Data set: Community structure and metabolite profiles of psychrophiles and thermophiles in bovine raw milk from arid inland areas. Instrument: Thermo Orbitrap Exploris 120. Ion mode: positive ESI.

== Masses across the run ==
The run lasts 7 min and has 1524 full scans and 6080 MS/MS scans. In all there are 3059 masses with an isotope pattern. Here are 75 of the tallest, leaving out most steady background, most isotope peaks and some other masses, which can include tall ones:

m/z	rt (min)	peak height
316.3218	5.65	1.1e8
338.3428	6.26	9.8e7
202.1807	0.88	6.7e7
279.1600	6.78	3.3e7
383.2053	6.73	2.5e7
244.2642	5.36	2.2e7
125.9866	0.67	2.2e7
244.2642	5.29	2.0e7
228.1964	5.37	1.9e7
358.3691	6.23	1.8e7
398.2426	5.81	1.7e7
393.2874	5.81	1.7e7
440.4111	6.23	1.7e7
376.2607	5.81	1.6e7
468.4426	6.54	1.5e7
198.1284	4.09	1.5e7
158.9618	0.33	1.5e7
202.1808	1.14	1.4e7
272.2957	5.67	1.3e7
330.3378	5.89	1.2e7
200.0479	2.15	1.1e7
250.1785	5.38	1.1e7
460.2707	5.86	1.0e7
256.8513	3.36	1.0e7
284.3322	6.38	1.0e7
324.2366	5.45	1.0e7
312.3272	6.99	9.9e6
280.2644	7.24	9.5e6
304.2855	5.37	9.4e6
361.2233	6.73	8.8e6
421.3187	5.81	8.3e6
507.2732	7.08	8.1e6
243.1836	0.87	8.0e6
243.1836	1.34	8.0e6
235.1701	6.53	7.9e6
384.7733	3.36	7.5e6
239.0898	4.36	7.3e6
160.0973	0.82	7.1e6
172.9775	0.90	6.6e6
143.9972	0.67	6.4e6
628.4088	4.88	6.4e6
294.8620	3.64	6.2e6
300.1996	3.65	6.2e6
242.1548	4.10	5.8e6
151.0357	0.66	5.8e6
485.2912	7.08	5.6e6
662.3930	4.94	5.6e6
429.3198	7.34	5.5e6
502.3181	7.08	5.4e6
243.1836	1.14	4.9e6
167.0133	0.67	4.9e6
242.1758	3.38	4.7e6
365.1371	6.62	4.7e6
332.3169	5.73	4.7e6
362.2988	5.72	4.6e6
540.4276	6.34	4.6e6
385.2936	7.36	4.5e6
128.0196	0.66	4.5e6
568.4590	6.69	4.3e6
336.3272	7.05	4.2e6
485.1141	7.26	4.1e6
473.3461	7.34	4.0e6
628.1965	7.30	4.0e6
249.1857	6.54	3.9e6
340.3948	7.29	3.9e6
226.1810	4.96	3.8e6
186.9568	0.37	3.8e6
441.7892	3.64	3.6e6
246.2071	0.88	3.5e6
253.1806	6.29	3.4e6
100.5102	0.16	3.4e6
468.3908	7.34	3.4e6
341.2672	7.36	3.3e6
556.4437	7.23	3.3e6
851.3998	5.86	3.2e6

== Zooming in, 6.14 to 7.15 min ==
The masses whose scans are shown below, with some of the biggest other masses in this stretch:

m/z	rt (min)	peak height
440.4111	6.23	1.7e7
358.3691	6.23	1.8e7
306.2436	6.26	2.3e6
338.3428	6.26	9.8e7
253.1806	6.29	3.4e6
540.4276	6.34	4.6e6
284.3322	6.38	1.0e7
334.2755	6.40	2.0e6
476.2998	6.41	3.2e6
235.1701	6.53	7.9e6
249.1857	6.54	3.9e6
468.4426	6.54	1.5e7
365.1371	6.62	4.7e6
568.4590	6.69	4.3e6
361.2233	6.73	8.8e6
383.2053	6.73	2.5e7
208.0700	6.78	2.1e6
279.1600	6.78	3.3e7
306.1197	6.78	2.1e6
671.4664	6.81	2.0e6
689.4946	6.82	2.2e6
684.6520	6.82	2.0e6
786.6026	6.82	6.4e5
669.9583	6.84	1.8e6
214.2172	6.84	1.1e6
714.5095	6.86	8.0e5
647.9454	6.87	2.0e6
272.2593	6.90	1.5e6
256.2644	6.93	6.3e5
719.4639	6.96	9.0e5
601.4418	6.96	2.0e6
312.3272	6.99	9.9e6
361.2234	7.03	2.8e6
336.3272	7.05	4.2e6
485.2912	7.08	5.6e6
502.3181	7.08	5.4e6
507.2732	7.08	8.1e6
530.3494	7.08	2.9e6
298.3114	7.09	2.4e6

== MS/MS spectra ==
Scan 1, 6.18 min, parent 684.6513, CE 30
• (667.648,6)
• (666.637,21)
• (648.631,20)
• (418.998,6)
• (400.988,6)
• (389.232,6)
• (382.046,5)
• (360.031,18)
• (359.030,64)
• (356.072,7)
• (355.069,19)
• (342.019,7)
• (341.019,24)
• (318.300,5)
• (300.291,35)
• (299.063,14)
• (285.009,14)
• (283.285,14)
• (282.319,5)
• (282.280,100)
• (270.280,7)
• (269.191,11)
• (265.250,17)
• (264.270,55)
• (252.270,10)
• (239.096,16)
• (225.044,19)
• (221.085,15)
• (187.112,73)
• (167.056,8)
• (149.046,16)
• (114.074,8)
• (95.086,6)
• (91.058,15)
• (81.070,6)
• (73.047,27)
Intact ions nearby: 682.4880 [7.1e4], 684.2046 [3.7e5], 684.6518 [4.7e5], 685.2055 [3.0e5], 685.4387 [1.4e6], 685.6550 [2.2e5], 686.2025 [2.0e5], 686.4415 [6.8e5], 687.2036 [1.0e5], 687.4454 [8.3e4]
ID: Likely the lipid Cer 42:0;O4 (C42H85NO5, [M+H]+). The spectrum may be mixed.

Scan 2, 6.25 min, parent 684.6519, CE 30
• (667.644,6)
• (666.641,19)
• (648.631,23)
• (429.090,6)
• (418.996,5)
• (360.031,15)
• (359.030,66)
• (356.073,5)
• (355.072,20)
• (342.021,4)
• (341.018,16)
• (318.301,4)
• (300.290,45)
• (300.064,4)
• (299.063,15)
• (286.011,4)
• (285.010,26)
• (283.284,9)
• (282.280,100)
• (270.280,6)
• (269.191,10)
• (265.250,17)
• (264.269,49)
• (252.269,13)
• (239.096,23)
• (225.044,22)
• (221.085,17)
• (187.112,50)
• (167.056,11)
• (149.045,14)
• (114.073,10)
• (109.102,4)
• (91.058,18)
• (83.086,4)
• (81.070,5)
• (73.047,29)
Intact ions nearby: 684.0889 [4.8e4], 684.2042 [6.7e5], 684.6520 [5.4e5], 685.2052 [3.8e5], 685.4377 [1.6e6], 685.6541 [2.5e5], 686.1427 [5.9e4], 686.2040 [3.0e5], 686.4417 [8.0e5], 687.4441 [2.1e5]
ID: Fragments: 666.641 C42H84NO4+, 648.631 C42H82NO3+, 300.290 C18H38NO2+, 282.280 C18H36NO+, 264.269 C18H34N+, 187.112 C13H15O+. Likely formula C42H85NO5 ([M+H]+, ion C42H86NO5+). (p = 0.97) The spectrum may be mixed.

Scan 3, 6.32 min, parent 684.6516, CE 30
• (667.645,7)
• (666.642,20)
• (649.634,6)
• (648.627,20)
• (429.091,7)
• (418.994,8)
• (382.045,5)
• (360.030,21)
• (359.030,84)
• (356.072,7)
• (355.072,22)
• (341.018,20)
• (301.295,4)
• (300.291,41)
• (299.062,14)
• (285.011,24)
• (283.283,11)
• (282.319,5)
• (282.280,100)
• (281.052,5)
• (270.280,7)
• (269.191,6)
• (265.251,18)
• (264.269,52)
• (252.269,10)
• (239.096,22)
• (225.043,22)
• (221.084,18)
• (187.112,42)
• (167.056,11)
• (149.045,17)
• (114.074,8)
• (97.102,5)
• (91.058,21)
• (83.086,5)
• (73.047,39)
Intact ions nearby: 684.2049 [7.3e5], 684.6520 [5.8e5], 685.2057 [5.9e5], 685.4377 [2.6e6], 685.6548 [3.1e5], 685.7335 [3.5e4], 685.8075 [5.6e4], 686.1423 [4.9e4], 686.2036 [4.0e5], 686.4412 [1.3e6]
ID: Likely formula C42H85NO5 ([M+H]+, ion C42H86NO5+). The spectrum may be mixed.

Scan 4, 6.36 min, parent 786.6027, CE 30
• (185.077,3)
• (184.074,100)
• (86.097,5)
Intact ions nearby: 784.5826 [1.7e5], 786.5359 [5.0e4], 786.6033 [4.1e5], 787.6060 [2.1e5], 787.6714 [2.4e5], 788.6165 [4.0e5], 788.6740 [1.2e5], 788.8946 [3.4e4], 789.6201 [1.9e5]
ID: phosphatidylcholine; PC 36:2; C44H84NO8P; [M+H]+.

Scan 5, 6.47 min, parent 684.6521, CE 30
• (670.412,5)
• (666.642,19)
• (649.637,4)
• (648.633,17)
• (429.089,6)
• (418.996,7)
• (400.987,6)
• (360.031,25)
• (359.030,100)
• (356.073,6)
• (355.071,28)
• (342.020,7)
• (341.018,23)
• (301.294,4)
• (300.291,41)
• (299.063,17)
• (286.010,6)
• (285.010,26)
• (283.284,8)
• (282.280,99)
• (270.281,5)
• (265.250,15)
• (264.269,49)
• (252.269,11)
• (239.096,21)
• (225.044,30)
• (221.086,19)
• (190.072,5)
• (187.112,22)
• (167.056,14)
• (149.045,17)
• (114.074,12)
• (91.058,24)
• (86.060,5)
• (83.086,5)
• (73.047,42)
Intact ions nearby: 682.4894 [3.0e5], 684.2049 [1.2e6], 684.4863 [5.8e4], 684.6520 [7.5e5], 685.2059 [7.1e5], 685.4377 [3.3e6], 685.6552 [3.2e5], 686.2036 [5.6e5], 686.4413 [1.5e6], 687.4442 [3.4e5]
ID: Composition C42H86NO5+; not identified further. The spectrum may be mixed.

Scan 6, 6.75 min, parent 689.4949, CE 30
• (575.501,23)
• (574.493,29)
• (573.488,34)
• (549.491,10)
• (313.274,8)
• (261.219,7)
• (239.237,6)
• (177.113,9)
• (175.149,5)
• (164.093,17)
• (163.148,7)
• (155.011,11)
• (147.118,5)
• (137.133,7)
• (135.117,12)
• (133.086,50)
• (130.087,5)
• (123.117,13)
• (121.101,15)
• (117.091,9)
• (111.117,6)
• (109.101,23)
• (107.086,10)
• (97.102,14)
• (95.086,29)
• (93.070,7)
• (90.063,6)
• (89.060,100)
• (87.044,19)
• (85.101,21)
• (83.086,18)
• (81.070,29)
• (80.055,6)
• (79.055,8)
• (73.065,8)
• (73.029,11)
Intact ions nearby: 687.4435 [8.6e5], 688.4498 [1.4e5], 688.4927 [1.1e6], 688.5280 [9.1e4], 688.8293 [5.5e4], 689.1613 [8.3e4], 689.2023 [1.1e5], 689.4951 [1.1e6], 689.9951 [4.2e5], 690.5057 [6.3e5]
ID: Small ions: 133.086 C6H13O3+, 109.101 C8H13+, 95.086 C7H11+, 89.060 C4H9O2+, 81.070 C6H9+.

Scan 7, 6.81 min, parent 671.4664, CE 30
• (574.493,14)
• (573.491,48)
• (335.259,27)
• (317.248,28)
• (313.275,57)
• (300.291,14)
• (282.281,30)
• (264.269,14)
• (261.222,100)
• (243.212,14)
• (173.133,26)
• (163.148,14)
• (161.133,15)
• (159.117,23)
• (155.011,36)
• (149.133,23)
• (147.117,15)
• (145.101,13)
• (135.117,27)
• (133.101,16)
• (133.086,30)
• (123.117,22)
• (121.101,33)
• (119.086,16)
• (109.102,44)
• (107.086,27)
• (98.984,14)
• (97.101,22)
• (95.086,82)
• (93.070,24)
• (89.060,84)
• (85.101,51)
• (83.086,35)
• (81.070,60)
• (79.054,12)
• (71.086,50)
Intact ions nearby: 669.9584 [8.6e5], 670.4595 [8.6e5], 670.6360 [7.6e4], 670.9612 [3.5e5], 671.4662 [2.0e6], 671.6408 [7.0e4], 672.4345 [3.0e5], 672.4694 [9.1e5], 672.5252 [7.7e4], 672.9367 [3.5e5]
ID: Likely formula C37H67O8P ([M+H]+, ion C37H68O8P+). (p = 0.99) Class: Glycerophospholipids.

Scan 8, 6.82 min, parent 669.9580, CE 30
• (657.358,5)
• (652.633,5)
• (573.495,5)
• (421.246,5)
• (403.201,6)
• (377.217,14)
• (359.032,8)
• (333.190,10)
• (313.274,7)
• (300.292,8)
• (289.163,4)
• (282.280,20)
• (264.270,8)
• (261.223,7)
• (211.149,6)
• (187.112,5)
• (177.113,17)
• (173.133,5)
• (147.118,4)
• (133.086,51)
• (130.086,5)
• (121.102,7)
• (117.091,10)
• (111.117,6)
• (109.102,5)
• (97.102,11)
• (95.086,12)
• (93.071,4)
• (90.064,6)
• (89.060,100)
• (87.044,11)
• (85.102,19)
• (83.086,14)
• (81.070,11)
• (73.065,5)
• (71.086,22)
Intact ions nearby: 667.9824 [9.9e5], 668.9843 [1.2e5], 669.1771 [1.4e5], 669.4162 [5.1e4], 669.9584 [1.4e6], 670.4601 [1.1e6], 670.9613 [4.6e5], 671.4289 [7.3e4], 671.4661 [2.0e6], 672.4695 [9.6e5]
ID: Likely multiply charged ion. This ion alone may not settle the call. (p = 0.90)

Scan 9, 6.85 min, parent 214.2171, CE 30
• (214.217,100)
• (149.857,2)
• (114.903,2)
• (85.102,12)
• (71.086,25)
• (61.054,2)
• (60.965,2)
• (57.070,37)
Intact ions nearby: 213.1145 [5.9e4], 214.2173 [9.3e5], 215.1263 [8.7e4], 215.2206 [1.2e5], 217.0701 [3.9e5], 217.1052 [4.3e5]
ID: Composition C13H28NO+; not identified further. (p = 1.00)

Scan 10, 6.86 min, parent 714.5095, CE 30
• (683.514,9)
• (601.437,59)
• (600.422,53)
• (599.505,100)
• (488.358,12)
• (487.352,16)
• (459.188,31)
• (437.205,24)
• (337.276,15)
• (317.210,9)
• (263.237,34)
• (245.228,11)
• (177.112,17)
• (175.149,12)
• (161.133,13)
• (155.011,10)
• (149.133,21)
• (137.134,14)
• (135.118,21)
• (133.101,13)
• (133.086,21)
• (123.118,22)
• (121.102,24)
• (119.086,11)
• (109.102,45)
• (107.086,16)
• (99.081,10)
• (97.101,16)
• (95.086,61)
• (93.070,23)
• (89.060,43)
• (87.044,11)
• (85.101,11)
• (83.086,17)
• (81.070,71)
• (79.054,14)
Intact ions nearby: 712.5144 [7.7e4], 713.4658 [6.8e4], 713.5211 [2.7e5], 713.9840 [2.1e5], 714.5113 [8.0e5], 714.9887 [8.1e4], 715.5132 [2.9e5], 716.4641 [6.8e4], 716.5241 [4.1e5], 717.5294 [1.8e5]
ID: Composition C39H73NO8P+; not identified further. (p = 0.96) Class: Glycerophospholipids.

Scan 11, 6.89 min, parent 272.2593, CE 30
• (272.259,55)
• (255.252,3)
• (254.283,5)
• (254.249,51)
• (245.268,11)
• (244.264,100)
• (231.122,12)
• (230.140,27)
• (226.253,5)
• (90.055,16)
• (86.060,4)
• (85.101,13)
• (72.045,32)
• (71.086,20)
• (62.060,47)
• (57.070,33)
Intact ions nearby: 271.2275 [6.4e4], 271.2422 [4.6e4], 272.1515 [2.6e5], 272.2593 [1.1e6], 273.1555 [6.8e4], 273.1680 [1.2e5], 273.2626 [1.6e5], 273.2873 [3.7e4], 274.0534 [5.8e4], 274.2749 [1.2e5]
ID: Level 3: NAE 14:0 | C16H33NO2 | [M+H]+.

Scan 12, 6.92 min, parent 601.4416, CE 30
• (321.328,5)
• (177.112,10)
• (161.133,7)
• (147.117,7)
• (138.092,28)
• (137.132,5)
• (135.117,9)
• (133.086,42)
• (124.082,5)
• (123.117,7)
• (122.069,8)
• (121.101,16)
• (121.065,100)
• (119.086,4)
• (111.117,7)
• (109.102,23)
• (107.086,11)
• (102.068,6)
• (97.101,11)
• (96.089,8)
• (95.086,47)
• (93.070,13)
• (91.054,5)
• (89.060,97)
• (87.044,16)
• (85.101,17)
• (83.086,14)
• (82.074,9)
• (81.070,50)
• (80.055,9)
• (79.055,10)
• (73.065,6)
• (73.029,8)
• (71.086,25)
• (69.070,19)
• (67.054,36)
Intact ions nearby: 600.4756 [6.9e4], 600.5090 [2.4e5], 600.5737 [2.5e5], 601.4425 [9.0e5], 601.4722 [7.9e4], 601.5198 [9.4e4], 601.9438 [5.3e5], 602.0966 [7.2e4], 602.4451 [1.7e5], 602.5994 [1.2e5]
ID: Likely multiply charged ion. This ion alone may not settle the call. (p = 0.90) The spectrum may be mixed.

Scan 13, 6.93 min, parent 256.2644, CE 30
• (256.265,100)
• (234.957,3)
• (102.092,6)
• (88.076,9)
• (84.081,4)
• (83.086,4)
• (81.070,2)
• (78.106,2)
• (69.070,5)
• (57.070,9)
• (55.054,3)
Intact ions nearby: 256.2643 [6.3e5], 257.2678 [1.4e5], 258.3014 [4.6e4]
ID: Composition C16H34NO+; not identified further. (p = 1.00)

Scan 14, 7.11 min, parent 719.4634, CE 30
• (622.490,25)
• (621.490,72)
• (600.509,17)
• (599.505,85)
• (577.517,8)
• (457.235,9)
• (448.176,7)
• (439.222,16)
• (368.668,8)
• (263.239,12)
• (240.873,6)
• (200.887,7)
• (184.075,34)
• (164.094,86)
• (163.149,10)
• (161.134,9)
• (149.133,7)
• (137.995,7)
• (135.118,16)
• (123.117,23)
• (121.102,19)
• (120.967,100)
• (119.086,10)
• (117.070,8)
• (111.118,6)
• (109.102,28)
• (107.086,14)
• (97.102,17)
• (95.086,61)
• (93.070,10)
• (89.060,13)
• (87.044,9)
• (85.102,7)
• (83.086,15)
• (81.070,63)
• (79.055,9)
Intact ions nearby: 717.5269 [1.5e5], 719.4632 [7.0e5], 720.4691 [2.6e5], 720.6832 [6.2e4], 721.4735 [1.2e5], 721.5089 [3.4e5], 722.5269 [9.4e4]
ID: Small ions: 164.094 C7H10N5+, 123.117 C9H15+, 109.102 C8H13+, 95.086 C7H11+, 81.070 C6H9+.

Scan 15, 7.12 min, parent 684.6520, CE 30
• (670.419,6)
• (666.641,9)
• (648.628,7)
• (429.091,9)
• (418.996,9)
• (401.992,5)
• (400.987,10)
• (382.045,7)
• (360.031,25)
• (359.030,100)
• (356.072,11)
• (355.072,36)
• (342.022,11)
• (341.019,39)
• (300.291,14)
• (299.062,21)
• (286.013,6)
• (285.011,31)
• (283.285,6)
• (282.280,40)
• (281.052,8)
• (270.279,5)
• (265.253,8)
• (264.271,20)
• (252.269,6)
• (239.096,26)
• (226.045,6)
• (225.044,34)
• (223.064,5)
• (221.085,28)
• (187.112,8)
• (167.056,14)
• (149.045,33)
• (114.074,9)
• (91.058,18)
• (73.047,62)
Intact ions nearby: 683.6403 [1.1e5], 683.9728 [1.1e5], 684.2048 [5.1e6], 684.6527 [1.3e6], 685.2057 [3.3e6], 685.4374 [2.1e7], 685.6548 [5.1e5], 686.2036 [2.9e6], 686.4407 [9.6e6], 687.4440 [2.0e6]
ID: Best ion formula, uncertain: C42H86NO5+. Much of the strong signal is not assigned to this ion. The spectrum may be mixed.

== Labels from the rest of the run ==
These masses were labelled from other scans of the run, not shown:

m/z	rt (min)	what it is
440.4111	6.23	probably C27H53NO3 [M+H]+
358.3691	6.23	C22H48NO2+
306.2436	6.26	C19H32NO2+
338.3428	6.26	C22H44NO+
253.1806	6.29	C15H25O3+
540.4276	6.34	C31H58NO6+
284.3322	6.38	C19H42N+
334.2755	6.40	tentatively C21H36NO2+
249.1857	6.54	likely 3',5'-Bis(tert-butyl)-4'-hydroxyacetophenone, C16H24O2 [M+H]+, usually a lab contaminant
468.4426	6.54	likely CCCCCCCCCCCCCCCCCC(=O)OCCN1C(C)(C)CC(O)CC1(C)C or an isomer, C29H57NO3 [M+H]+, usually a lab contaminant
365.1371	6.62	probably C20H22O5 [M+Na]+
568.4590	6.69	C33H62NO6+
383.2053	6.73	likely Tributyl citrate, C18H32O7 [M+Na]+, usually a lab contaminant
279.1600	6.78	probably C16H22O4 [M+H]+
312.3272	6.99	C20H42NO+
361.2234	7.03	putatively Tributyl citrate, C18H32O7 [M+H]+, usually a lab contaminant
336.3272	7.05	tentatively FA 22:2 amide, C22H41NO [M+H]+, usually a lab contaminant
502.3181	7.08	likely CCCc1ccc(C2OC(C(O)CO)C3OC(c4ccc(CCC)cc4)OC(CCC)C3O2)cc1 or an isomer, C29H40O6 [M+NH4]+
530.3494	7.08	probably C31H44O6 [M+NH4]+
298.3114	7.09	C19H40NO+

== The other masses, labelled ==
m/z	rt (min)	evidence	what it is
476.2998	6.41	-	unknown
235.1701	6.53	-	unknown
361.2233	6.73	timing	probably [M+H]+ of the molecule that gives 383.2053 (likely Tributyl citrate), usually a lab contaminant
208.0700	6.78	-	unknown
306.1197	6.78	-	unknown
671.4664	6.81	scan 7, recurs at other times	probably C37H67O8P [M+H]+ (perhaps background, or a peak's tail)
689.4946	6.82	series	likely an ethoxylated polymer, in a series 44.026 Da apart in neutral mass
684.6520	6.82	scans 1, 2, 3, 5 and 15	likely Cer 42:0;O4, C42H85NO5 [M+H]+ (the spectrum may be mixed)
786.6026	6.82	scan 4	PC 36:2, C44H84NO8P [M+H]+
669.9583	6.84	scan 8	probably a multiply charged ion, in a PEG-type series, so probably a contaminant
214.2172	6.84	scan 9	C13H28NO+
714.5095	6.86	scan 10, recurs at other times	C39H73NO8P+ (perhaps background, or a peak's tail)
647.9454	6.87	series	likely an ethoxylated polymer, in a series 44.026 Da apart in neutral mass
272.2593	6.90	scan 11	NAE 14:0, C16H33NO2 [M+H]+
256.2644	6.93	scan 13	C16H34NO+
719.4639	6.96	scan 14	unknown
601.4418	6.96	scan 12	probably a multiply charged ion, in a PEG-type series, so probably a contaminant
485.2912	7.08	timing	probably [M+H]+ of the molecule that gives 502.3181 (C29H40O6)
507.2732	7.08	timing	probably [M+Na]+ of the molecule that gives 502.3181 (C29H40O6)

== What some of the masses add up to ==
- At 6.73 min, 2 masses probably come from one molecule, likely Tributyl citrate (C18H32O7), usually a lab contaminant: 383.2053 [M+Na]+ and 361.2233 [M+H]+.
- At 7.08 min, 3 masses probably come from one molecule, likely CCCc1ccc(C2OC(C(O)CO)C3OC(c4ccc(CCC)cc4)OC(CCC)C3O2)cc1 or an isomer (C29H40O6): 502.3181 [M+NH4]+, 485.2912 [M+H]+ and 507.2732 [M+Na]+.